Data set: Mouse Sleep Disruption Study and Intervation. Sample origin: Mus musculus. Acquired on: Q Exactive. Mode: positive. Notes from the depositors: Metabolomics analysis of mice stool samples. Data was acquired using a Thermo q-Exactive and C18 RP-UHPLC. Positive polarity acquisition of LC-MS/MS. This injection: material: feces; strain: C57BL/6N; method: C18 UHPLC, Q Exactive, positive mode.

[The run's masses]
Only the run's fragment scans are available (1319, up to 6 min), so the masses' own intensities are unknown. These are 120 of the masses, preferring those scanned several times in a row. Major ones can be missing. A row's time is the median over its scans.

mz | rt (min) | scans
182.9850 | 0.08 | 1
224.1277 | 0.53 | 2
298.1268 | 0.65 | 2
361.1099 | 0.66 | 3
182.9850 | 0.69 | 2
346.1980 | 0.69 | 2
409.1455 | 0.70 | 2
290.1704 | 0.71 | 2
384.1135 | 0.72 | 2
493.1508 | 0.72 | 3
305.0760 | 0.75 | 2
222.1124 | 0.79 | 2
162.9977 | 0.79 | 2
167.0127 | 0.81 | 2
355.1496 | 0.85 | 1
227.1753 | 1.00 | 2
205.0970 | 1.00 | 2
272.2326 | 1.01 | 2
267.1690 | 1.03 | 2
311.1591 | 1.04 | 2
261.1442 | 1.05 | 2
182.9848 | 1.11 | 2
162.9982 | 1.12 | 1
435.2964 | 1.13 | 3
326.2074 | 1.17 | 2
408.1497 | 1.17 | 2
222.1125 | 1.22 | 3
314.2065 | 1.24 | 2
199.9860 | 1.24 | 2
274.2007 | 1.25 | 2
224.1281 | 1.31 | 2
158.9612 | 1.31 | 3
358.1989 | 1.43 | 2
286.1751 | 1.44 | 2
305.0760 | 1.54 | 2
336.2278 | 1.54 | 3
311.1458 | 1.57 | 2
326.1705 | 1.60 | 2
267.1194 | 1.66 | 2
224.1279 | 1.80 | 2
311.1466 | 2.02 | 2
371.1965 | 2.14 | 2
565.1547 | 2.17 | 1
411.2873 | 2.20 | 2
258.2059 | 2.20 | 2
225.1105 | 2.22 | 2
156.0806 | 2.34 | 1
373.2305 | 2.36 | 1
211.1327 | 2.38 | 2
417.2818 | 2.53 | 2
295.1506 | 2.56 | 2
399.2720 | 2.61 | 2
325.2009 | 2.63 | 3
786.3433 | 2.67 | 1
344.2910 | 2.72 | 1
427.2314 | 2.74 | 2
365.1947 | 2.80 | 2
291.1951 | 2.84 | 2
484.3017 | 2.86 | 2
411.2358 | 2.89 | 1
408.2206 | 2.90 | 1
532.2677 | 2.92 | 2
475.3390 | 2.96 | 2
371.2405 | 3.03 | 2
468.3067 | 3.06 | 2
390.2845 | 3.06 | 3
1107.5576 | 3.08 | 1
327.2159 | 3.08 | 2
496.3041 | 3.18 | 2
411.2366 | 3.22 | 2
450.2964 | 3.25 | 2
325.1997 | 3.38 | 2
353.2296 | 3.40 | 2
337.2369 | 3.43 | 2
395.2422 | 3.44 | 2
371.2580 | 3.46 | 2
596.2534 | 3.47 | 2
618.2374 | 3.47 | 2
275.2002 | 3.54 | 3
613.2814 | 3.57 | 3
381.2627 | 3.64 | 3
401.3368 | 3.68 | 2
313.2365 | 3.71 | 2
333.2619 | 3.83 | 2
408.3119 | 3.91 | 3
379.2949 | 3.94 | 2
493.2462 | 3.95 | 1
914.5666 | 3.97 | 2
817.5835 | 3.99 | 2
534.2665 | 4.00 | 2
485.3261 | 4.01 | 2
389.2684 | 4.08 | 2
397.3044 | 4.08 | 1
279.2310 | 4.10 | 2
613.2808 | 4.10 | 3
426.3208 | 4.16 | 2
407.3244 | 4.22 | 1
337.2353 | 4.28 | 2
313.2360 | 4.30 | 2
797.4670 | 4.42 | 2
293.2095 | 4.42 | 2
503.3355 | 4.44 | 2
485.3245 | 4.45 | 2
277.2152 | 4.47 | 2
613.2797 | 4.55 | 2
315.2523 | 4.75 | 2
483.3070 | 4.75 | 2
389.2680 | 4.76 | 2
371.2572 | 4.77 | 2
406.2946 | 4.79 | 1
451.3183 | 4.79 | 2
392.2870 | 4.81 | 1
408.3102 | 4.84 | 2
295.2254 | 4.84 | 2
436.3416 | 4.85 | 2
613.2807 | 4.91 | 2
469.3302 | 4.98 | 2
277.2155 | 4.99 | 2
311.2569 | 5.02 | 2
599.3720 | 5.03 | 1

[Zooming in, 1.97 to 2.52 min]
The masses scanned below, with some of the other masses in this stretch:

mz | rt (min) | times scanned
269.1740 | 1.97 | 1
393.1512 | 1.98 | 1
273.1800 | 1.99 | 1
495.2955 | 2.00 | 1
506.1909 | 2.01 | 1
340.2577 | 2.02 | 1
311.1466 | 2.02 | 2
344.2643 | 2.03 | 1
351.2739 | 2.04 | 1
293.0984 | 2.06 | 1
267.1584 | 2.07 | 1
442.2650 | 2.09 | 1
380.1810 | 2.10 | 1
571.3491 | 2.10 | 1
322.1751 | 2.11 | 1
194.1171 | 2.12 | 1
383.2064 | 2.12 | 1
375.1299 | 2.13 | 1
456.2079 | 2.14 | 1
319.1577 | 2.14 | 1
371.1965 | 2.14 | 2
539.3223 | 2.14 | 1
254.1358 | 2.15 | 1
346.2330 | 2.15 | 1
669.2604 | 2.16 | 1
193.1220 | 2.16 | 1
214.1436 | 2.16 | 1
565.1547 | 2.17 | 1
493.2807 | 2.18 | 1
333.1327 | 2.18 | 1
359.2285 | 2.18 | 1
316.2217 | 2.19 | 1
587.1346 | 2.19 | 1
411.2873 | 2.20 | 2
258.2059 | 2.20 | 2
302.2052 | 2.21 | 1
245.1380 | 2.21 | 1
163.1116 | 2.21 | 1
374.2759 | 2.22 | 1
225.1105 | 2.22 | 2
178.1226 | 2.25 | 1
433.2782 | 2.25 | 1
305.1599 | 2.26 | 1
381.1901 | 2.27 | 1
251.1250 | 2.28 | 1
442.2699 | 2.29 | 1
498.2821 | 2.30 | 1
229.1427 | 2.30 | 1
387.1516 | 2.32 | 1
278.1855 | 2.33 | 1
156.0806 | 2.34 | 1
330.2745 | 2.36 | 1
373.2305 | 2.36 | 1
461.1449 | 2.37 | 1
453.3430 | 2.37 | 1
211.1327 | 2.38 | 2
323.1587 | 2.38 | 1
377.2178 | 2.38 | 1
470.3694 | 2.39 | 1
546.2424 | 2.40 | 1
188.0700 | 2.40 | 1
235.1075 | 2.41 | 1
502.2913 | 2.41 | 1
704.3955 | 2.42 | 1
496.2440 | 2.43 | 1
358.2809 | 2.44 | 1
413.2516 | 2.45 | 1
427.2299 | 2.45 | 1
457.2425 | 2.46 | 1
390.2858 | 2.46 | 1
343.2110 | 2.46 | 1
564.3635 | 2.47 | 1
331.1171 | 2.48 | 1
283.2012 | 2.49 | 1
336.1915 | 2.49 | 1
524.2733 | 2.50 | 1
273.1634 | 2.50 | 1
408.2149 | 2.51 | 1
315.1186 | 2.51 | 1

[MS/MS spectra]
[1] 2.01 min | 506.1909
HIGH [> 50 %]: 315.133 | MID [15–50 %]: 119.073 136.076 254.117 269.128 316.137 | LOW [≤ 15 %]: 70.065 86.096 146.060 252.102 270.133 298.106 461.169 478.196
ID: C27H28N3O7+; most likely C27H27N3O7 as [M+H]+. No structure assigned. Confidence 0.98. Likely class: Carboxylic acids and derivatives.
Chance of each structure for C27H27N3O7 [M+H]+: NC1Cc2ccc(O)c(c2)Oc2ccc(cc2)CC(C(=O)O)NC(=O)C(Cc2ccc(O)cc2)NC1=O (in silico), p=0.14; NC1Cc2ccc(cc2)Oc2cc(ccc2O)CC(C(=O)O)N=C(O)C(Cc2ccc(O)cc2)N=C1O (in silico), p=0.03; none of these, p=0.83
Peak assignments: m/z 70.065 C4H8N+; m/z 86.096 C5H12N+; m/z 119.073 C8H9N+•; m/z 136.076 C8H10NO+; m/z 146.060 C9H8NO+; m/z 252.102 C16H14NO2+; m/z 254.117 C16H16NO2+; m/z 269.128 C16H17N2O2+; m/z 298.106 C17H16NO4+; m/z 315.133 C17H19N2O4+ loss of C10H9NO3; m/z 461.169 C26H25N2O6+ loss of CH3NO; m/z 478.196 C26H28N3O6+ loss of CO

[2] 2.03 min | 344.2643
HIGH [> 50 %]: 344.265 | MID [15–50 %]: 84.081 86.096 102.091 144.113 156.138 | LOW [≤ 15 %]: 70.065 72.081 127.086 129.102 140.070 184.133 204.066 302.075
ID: Low-mass fragments fit 86.096 C5H12N+, 84.081 C5H10N+, 72.081 C4H10N+, 70.065 C4H8N+. No formula scored well. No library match.

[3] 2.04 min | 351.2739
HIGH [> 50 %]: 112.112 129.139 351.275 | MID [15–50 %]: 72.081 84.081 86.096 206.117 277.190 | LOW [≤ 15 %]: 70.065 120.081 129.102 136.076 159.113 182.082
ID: C19H35N4O2+; most likely C19H34N4O2 as [M+H]+. No structure assigned. Confidence 0.73.
Chance of each structure for C19H34N4O2 [M+H]+: NCCCNCCCCNCCCNC(=O)CCc1ccc(O)cc1, p=0.45; NCCCNCCCCNCCCNC(=O)CCc1ccccc1O, p=0.06; NCCCNCCCCNCCCNC(=O)CCc1cccc(O)c1, p=0.05; none of these, p=0.44
Peak assignments: m/z 70.065 C4H8N+; m/z 72.081 C4H10N+; m/z 84.081 C5H10N+; m/z 86.096 C5H12N+; m/z 112.112 C7H14N+; m/z 120.081 C8H10N+; m/z 129.102 C6H13N2O+; m/z 129.139 C7H17N2+; m/z 136.076 C8H10NO+; m/z 159.113 C7H15N2O2+ loss of C12H20N2; m/z 206.117 C12H16NO2+ loss of C7H19N3; m/z 277.190 C16H25N2O2+ loss of C3H10N2; m/z 351.275 precursor

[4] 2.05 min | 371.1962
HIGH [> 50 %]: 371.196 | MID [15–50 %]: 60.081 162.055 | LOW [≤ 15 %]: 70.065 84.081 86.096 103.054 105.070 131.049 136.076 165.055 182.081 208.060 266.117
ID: Composition C21H27N2O4+; not identified further. Confidence 0.99.
Peak assignments: m/z 60.081 C3H10N+; m/z 70.065 C4H8N+; m/z 84.081 C5H10N+; m/z 86.096 C5H12N+; m/z 103.054 C8H7+; m/z 105.070 C8H9+; m/z 131.049 C9H7O+; m/z 136.076 C8H10NO+; m/z 162.055 C9H8NO2+; m/z 165.055 C9H9O3+; m/z 182.081 C9H12NO3+ loss of C12H15NO; m/z 208.060 C10H10NO4+ loss of C11H17N; m/z 266.117 C17H16NO2+ loss of C4H11NO2; m/z 371.196 precursor

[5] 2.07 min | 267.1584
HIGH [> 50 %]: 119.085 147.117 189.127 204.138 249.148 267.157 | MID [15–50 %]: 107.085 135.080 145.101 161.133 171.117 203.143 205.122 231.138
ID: Neutral losses: H2O to 249.148, 2 H2O to 231.138, CH2O2 + H2O to 203.143. Low-mass fragments fit 161.133 C12H17+, 147.117 C11H15+, 145.101 C11H13+, 119.085 C9H11+, 107.085 C8H11+. No formula scored well. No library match.

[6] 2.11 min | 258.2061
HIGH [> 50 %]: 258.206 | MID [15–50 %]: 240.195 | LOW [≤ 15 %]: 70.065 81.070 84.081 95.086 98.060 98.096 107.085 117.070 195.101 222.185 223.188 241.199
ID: C14H28NO3+; most likely C14H27NO3 as [M+H]+. No structure assigned. Confidence 0.90.
Chance of each structure for C14H27NO3 [M+H]+: CC1NC(CCCCCCCC(=O)O)CCC1O, p=0.20; none of these, p=0.80
Peak assignments: m/z 70.065 C4H8N+ loss of C10H20O3; m/z 81.070 C6H9+ loss of C8H19NO3; m/z 84.081 C5H10N+ loss of C9H18O3; m/z 95.086 C7H11+ loss of C7H17NO3; m/z 98.060 C5H8NO+ loss of C9H20O2; m/z 98.096 C6H12N+ loss of C8H16O3; m/z 107.085 C8H11+; m/z 117.070 C9H9+; m/z 222.185 C14H24NO+ loss of 2 H2O; m/z 240.195 C14H26NO2+ loss of H2O; m/z 258.206 precursor

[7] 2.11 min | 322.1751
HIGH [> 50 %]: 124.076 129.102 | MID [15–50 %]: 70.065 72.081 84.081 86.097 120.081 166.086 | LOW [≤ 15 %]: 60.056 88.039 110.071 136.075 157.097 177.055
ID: C16H24N3O4+; most likely C16H23N3O4 as [M+H]+. No structure assigned. Confidence 0.97.
Peak assignments: m/z 70.065 C4H8N+; m/z 72.081 C4H10N+; m/z 84.081 C5H10N+; m/z 86.097 C5H12N+; m/z 88.039 C3H6NO2+; m/z 110.071 C5H8N3+; m/z 120.081 C8H10N+; m/z 124.076 C7H10NO+ loss of C9H14N2O3; m/z 129.102 C6H13N2O+ loss of C10H11NO3; m/z 136.075 C8H10NO+ loss of C8H14N2O3; m/z 157.097 C7H13N2O2+ loss of C9H11NO2; m/z 166.086 C9H12NO2+ loss of C7H12N2O2; m/z 177.055 C10H9O3+ loss of C6H15N3O

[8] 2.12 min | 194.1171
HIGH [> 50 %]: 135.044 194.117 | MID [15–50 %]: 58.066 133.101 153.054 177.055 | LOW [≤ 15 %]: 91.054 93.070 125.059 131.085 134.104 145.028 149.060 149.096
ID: Composition C11H16NO2+; not identified further. Confidence 1.00.
Peak assignments: m/z 58.066 C3H8N+ loss of C8H8O2; m/z 91.054 C7H7+ loss of C4H9NO2; m/z 93.070 C7H9+ loss of C4H7NO2; m/z 125.059 C7H9O2+ loss of C4H7N; m/z 131.085 C10H11+ loss of CH5NO2; m/z 133.101 C10H13+ loss of CH3NO2; m/z 135.044 C8H7O2+ loss of C3H9N; m/z 149.060 C9H9O2+ loss of C2H7N; m/z 149.096 C10H13O+ loss of CH3NO; m/z 194.117 precursor

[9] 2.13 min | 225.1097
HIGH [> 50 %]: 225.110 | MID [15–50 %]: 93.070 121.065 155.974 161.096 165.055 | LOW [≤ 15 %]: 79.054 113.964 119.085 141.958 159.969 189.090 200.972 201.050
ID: No formula scored well. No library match.

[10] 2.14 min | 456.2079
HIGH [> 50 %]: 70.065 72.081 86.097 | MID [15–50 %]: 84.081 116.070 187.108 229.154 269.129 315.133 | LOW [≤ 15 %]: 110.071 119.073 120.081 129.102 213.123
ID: Low-mass fragments fit 120.081 C8H10N+, 116.070 C5H10NO2+, 86.097 C5H12N+, 84.081 C5H10N+, 72.081 C4H10N+, 70.065 C4H8N+. No formula scored well. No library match.

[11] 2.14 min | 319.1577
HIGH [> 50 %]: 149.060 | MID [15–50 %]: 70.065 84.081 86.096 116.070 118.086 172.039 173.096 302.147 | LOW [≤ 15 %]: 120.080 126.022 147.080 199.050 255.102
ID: Low-mass fragments fit 120.080 C8H10N+, 118.086 C5H12NO2+, 116.070 C5H10NO2+, 86.096 C5H12N+, 84.081 C5H10N+, 70.065 C4H8N+. No formula scored well. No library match.

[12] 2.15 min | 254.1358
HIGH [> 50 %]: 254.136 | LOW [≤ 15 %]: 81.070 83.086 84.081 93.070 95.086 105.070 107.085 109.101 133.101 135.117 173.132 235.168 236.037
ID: Ion formula probably C11H21NNaO4+. Another ion of the same compound would help confirm this. Confidence 0.78.
Peak assignments: m/z 81.070 C6H9+ loss of C5H12NNaO4; m/z 83.086 C6H11+ loss of C5H10NNaO4; m/z 84.081 C5H10N+ loss of C6H11NaO4; m/z 93.070 C7H9+; m/z 95.086 C7H11+ loss of C4H10NNaO4; m/z 105.070 C8H9+; m/z 107.085 C8H11+; m/z 109.101 C8H13+ loss of C3H8NNaO4; m/z 133.101 C10H13+; m/z 135.117 C10H15+; m/z 254.136 precursor

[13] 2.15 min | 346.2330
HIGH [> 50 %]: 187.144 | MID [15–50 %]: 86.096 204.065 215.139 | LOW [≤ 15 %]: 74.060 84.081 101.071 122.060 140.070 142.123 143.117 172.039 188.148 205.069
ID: C16H32N3O5+; most likely C16H31N3O5 as [M+H]+. No structure assigned. Confidence 0.95.
Chance of each structure for C16H31N3O5 [M+H]+: Thr-Ile-Ile, CCC(C)C(NC(=O)C(NC(=O)C(N)C(C)O)C(C)CC)C(=O)O, p=0.18; Thr-Leu-Ile, CCC(C)C(NC(=O)C(CC(C)C)NC(=O)C(N)C(C)O)C(=O)O, p=0.05; Thr-Ile-Leu, CCC(C)C(NC(=O)C(N)C(C)O)C(=O)NC(CC(C)C)C(=O)O, p=0.04; none of these, p=0.73
Peak assignments: m/z 74.060 C3H8NO+; m/z 86.096 C5H12N+; m/z 101.071 C4H9N2O+; m/z 122.060 C7H8NO+; m/z 140.070 C7H10NO2+; m/z 142.123 C8H16NO+; m/z 143.117 C7H15N2O+; m/z 172.039 C10H6NO2+; m/z 187.144 C9H19N2O2+ loss of C7H13NO3; m/z 215.139 C10H19N2O3+ loss of C6H13NO2

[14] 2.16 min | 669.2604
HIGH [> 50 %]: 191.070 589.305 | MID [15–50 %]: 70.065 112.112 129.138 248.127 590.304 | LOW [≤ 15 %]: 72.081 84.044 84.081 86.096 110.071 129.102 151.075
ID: Neutral losses: SO3 to 589.305. Low-mass fragments fit 129.138 C7H17N2+, 112.112 C7H14N+, 86.096 C5H12N+, 84.081 C5H10N+, 84.044 C4H6NO+, 72.081 C4H10N+, 70.065 C4H8N+. No formula scored well. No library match.

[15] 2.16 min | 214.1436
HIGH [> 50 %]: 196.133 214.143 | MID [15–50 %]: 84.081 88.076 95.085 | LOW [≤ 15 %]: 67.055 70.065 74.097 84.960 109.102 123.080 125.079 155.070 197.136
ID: Composition C11H20NO3+; not identified further. Confidence 1.00.
Peak assignments: m/z 67.055 C5H7+ loss of C6H13NO3; m/z 70.065 C4H8N+ loss of C7H12O3; m/z 74.097 C4H12N+ loss of C7H8O3; m/z 84.081 C5H10N+ loss of C6H10O3; m/z 88.076 C4H10NO+ loss of C7H10O2; m/z 95.085 C7H11+ loss of C4H9NO3; m/z 109.102 C8H13+ loss of C3H7NO3; m/z 123.080 C8H11O+ loss of C3H9NO2; m/z 155.070 C8H11O3+ loss of C3H9N; m/z 196.133 C11H18NO2+ loss of H2O; m/z 214.143 precursor

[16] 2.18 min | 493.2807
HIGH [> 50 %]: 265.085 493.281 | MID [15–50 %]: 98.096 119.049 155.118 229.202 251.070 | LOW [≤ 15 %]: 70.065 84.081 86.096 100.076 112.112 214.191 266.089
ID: [M+H]+ of C28H36N4O4; a weak lead is O=C1C2c3cc(ccc3OC2c2ccc(O)cc2)C2CC(O)=NCCCN1CCCCNCCCN2 or something close to it. Confidence 0.51.
Chance of each structure for C28H36N4O4 [M+H]+: O=C1C2c3cc(ccc3OC2c2ccc(O)cc2)C2CC(O)=NCCCN1CCCCNCCCN2, p=0.35; O=C1CC2NCCCNCCCCN(CCCN1)C(=O)C=Cc1ccc(O)c(c1)Oc1ccc2cc1, p=0.12; O=C1CC2NCCCNCCCCN(CCCN1)C(=O)C1c3c(cccc32)OC1c1ccc(O)cc1, p=0.11; O=C1CC2NCCCCNCCCN(CCCN1)C(=O)C1c3cc2ccc3OC1c1ccc(O)cc1, p=0.06; none of these, p=0.36
Peak assignments: m/z 70.065 C4H8N+; m/z 84.081 C5H10N+; m/z 86.096 C5H12N+; m/z 98.096 C6H12N+; m/z 100.076 C5H10NO+; m/z 112.112 C7H14N+; m/z 119.049 C8H7O+; m/z 155.118 C8H15N2O+; m/z 214.191 C11H24N3O+; m/z 229.202 C11H25N4O+; m/z 251.070 C16H11O3+; m/z 265.085 C17H13O3+; m/z 493.281 precursor

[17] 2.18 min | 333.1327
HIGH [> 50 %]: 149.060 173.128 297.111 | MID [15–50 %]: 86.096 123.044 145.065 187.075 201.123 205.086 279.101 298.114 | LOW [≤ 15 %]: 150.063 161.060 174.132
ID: Neutral losses: 2 H2O to 297.111, 3 H2O to 279.101, C6H10O4 to 187.075. Low-mass fragments fit 86.096 C5H12N+. No formula scored well. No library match.

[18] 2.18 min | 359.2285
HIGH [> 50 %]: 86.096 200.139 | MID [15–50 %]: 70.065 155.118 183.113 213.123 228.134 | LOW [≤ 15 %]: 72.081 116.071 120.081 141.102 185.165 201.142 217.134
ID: [M+H]+ of C16H30N4O5; a weak lead is Asn-Leu-Ile, CCC(C)C(NC(=O)C(CC(C)C)NC(=O)C(N)CC(N)=O)C(=O)O or something close to it. Confidence 0.52.
Peak assignments: m/z 70.065 C4H8N+; m/z 72.081 C4H10N+; m/z 86.096 C5H12N+; m/z 116.071 C5H10NO2+; m/z 120.081 C8H10N+; m/z 141.102 C7H13N2O+; m/z 155.118 C8H15N2O+; m/z 183.113 C9H15N2O2+ loss of C7H16N2O3; m/z 185.165 C10H21N2O+ loss of C6H10N2O4; m/z 200.139 C9H18N3O2+ loss of C7H13NO3; m/z 213.123 C10H17N2O3+ loss of C6H14N2O2; m/z 217.134 C13H17N2O+; m/z 228.134 C10H18N3O3+ loss of C6H13NO2

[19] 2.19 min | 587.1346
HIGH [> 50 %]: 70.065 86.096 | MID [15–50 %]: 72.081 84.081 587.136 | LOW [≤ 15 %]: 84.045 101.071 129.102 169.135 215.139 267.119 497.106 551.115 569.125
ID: Neutral losses: H2O to 569.125. Low-mass fragments fit 101.071 C4H9N2O+, 86.096 C5H12N+, 84.081 C5H10N+, 84.045 C4H6NO+, 72.081 C4H10N+, 70.065 C4H8N+. Candidate ion formulas, none certain: C23H27N2O16+, score 0.36. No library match.

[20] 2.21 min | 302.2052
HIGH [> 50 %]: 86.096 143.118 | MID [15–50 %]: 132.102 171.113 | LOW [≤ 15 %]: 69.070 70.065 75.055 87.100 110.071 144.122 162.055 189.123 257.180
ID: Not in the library, but it fragments like Gly-Ile (CCC(C)C(NC(=O)CN)C(=O)O) offset by +113.0841 = +C6H11NO. Formula C14H27N3O4, [M+H]+. Treat the relationship as a lead only.
Peak assignments: m/z 69.070 C5H9+; m/z 70.065 C4H8N+; m/z 75.055 C2H7N2O+; m/z 86.096 C5H12N+; m/z 110.071 C5H8N3+ loss of C9H20O4; m/z 132.102 C6H14NO2+ loss of C8H14N2O2; m/z 143.118 C7H15N2O+ loss of C7H13NO3; m/z 171.113 C8H15N2O2+ loss of C6H13NO2; m/z 189.123 C8H17N2O3+ loss of C6H11NO

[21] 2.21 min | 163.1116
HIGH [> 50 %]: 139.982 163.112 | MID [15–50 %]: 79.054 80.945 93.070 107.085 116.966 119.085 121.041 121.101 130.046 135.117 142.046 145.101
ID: Composition C11H15O+; not identified further. Confidence 1.00.
Peak assignments: m/z 79.054 C6H7+ loss of C5H8O; m/z 93.070 C7H9+ loss of C4H6O; m/z 107.085 C8H11+ loss of C3H4O; m/z 119.085 C9H11+ loss of C2H4O; m/z 135.117 C10H15+ loss of CO; m/z 145.101 C11H13+ loss of H2O; m/z 163.112 precursor

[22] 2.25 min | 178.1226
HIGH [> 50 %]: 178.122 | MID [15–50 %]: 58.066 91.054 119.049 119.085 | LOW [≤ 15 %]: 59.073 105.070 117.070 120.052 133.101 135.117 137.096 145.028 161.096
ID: Composition C11H16NO+; not identified further. Confidence 1.00.
Chance of each structure for C11H16NO [M]+: (3-formylphenyl)methyl-trimethylazanium, C[N+](C)(C)Cc1cccc(C=O)c1, p=0.08; (2-formylphenyl)methyl-trimethylazanium, C[N+](C)(C)Cc1ccccc1C=O, p=0.05; none of these, p=0.87
Peak assignments: m/z 58.066 C3H8N+ loss of C8H8O; m/z 91.054 C7H7+ loss of C4H9NO; m/z 105.070 C8H9+ loss of C3H7NO; m/z 117.070 C9H9+ loss of C2H7NO; m/z 119.049 C8H7O+ loss of C3H9N; m/z 119.085 C9H11+ loss of C2H5NO; m/z 133.101 C10H13+ loss of CH3NO; m/z 135.117 C10H15+ loss of HNCO; m/z 137.096 C9H13O+ loss of C2H3N; m/z 161.096 C11H13O+ loss of NH3; m/z 178.122 precursor

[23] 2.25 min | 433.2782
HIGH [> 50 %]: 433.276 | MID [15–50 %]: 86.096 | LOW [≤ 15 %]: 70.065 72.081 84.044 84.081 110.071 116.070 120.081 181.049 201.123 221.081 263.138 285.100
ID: Low-mass fragments fit 120.081 C8H10N+, 116.070 C5H10NO2+, 86.096 C5H12N+, 84.081 C5H10N+, 84.044 C4H6NO+, 72.081 C4H10N+, 70.065 C4H8N+. No formula scored well. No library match.

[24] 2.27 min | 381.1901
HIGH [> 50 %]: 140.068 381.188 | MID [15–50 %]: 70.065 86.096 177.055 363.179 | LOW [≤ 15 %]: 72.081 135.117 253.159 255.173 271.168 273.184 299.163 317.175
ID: Neutral losses: H2O to 363.179, CH2O2 + H2O to 317.175. Low-mass fragments fit 135.117 C10H15+, 86.096 C5H12N+, 72.081 C4H10N+, 70.065 C4H8N+. No formula scored well. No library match.

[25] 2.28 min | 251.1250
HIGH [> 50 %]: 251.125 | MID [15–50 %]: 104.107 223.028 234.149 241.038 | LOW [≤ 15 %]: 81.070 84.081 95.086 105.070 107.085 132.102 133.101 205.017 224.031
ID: C12H20NaO4+; most likely C12H20O4 as [M+Na]+. No structure assigned. Much of the strong signal is not assigned to this ion.

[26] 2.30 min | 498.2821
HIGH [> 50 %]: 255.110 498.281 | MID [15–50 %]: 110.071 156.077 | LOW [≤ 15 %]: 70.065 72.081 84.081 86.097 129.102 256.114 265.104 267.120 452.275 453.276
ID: Neutral losses: CH2O2 to 452.275. Low-mass fragments fit 86.097 C5H12N+, 84.081 C5H10N+, 72.081 C4H10N+, 70.065 C4H8N+. Candidate ion formulas, none certain: C24H40N3O8+, score 0.19. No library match.

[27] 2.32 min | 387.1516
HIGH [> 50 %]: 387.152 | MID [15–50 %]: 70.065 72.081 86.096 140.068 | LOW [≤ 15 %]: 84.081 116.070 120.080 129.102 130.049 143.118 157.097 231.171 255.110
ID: Neutral losses: C5H8O4 to 255.110. Low-mass fragments fit 130.049 C5H8NO3+, 120.080 C8H10N+, 116.070 C5H10NO2+, 86.096 C5H12N+, 84.081 C5H10N+, 72.081 C4H10N+, 70.065 C4H8N+. Candidate ion formulas, none certain: C15H23N4O8+, score 0.14. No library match.

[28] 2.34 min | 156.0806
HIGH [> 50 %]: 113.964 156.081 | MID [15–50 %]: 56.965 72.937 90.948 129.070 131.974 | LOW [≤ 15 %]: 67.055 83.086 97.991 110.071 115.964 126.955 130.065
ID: Ion formula probably C11H10N+. May be an in-source fragment. Much of the strong signal is not assigned to this ion.

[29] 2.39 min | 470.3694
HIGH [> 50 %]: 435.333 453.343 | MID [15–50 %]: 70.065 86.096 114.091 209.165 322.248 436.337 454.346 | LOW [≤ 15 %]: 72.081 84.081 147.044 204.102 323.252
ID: C24H48N5O4+; most likely C24H44N4O4 as [M+NH4]+. No structure assigned. Confidence 0.72.
Chance of each structure for C24H44N4O4 [M+NH4]+: O=C1CCCCCNC(=O)CCCCCNC(=O)CCCCCNC(=O)CCCCCN1, p=0.34; CC(C)CC1NC(=O)C(CC(C)C)NC(=O)C(CC(C)C)NC(=O)C(CC(C)C)NC1=O, p=0.06; none of these, p=0.60
Peak assignments: m/z 70.065 C4H8N+; m/z 72.081 C4H10N+; m/z 84.081 C5H10N+; m/z 86.096 C5H12N+; m/z 114.091 C6H12NO+; m/z 147.044 C9H7O2+; m/z 204.102 C12H14NO2+; m/z 209.165 C12H21N2O+; m/z 322.248 C18H32N3O2+ loss of C6H16N2O2; m/z 435.333 C24H43N4O3+ loss of H2O + NH3; m/z 453.343 C24H45N4O4+ loss of NH3

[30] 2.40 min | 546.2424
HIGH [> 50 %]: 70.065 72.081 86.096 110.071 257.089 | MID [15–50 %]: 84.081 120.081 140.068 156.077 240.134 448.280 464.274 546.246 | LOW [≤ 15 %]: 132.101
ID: Ion formula probably C22H36N5O11+. This spectrum alone may not be enough to confirm it. Confidence 0.61.
Chance of each structure for C22H35N5O11 [M+H]+: CC(C)C(NC(=O)C(N)CC(=O)O)C(=O)N1CCCC1C(=O)NC(CO)C(=O)NC(CCC(=O)O)C(=O)O (in silico), p=0.12; none of these, p=0.88
Peak assignments: m/z 70.065 C4H8N+; m/z 72.081 C4H10N+; m/z 84.081 C5H10N+; m/z 86.096 C5H12N+; m/z 110.071 C5H8N3+; m/z 120.081 C8H10N+; m/z 132.101 C6H14NO2+; m/z 156.077 C6H10N3O2+; m/z 240.134 C11H18N3O3+; m/z 546.246 precursor

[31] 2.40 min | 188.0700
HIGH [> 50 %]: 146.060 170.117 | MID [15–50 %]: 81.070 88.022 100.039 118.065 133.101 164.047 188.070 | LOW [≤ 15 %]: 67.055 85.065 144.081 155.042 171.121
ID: Ion formula probably C11H10NO2+.

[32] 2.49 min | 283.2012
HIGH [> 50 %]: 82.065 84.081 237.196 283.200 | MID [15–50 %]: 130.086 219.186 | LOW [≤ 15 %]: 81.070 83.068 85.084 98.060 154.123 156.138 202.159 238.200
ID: Composition C15H27N2O3+; not identified further. Confidence 0.96.
Peak assignments: m/z 81.070 C6H9+; m/z 82.065 C5H8N+; m/z 84.081 C5H10N+ loss of C10H17NO3; m/z 98.060 C5H8NO+ loss of C10H19NO2; m/z 130.086 C6H12NO2+ loss of C9H15NO; m/z 154.123 C9H16NO+ loss of C6H11NO2; m/z 156.138 C9H18NO+ loss of C6H9NO2; m/z 202.159 C14H20N+; m/z 219.186 C14H23N2+ loss of CH2O2 + H2O; m/z 237.196 C14H25N2O+ loss of CH2O2; m/z 283.200 precursor

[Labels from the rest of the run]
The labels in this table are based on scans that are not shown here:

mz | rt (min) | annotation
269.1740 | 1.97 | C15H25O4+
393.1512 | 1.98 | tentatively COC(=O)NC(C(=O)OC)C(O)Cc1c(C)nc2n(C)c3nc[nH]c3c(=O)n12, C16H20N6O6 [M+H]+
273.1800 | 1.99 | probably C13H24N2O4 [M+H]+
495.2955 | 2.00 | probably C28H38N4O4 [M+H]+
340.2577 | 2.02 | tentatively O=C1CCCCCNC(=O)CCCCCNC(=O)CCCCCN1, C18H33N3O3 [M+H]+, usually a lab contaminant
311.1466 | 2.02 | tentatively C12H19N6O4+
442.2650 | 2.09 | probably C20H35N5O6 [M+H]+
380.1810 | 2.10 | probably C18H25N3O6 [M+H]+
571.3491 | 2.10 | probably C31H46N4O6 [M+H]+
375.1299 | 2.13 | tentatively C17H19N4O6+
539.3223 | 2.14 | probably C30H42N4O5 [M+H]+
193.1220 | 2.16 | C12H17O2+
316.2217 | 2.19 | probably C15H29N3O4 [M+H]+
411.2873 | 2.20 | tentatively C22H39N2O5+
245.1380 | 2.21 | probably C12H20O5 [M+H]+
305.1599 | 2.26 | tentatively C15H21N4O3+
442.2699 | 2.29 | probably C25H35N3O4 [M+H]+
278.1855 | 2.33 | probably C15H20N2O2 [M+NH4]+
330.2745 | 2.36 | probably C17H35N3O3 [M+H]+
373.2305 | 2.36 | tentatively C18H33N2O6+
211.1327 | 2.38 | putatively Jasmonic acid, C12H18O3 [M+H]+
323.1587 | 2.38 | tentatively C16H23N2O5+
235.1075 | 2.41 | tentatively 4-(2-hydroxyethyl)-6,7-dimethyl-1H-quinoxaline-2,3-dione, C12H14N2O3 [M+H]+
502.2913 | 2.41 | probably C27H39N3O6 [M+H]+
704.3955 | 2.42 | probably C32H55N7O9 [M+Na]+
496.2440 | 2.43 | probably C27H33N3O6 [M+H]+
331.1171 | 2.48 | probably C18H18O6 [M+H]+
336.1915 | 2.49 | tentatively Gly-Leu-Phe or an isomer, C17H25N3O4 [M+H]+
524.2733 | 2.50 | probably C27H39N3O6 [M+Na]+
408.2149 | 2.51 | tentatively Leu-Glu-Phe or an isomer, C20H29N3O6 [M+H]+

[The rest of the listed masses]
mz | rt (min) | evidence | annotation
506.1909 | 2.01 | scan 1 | probably C27H27N3O7 [M+H]+
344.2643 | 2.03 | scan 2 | no label
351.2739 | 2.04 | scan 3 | probably C19H34N4O2 [M+H]+
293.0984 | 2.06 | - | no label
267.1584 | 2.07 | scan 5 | no label
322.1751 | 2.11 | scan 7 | probably C16H23N3O4 [M+H]+
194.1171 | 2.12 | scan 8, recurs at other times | C11H16NO2+ (perhaps background, or a peak's tail)
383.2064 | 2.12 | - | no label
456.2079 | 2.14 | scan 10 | no label
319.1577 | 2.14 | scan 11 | no label
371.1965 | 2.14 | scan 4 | C21H27N2O4+
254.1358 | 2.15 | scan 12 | tentatively C11H21NNaO4+
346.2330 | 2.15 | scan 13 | probably C16H31N3O5 [M+H]+
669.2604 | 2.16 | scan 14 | no label
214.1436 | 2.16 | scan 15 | C11H20NO3+
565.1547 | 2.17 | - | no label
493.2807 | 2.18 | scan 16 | tentatively O=C1C2c3cc(ccc3OC2c2ccc(O)cc2)C2CC(O)=NCCCN1CCCCNCCCN2 or an isomer, C28H36N4O4 [M+H]+
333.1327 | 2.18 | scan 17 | no label
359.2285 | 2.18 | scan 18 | tentatively Asn-Leu-Ile or an isomer, C16H30N4O5 [M+H]+
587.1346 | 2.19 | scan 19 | no label
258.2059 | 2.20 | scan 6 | probably C14H27NO3 [M+H]+
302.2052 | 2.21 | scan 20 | probably C14H27N3O4 [M+H]+
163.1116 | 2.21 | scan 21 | C11H15O+
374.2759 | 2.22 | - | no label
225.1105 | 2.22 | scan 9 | no label
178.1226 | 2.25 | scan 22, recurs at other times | C11H16NO+ (perhaps background, or a peak's tail)
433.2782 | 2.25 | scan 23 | no label
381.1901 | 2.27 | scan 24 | no label
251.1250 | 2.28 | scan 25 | probably C12H20O4 [M+Na]+ (the spectrum may be mixed)
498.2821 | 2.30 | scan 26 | no label
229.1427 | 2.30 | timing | probably [M+H]+ of the molecule that gives 251.1250 (C12H20O4)
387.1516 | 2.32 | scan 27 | no label
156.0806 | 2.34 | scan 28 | tentatively C11H10N+ (the spectrum may be mixed)
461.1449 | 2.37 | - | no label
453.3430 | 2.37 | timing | probably [M+H]+ of the molecule that gives 470.3694 (C24H44N4O4)
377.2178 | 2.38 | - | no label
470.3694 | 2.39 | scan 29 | probably C24H44N4O4 [M+NH4]+
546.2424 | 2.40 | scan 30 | tentatively C22H36N5O11+
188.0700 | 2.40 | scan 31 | tentatively C11H10NO2+
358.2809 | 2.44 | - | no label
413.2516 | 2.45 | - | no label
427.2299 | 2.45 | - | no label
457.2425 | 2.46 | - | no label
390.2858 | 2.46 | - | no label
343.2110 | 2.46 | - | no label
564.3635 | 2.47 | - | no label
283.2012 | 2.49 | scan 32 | C15H27N2O3+
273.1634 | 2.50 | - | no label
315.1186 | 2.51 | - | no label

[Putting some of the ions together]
- At 2.28 min, 2 masses probably come from one molecule, C12H20O4: 251.1250 [M+Na]+ and 229.1427 [M+H]+.
- At 2.39 min, 2 masses probably come from one molecule, C24H44N4O4: 470.3694 [M+NH4]+ and 453.3430 [M+H]+.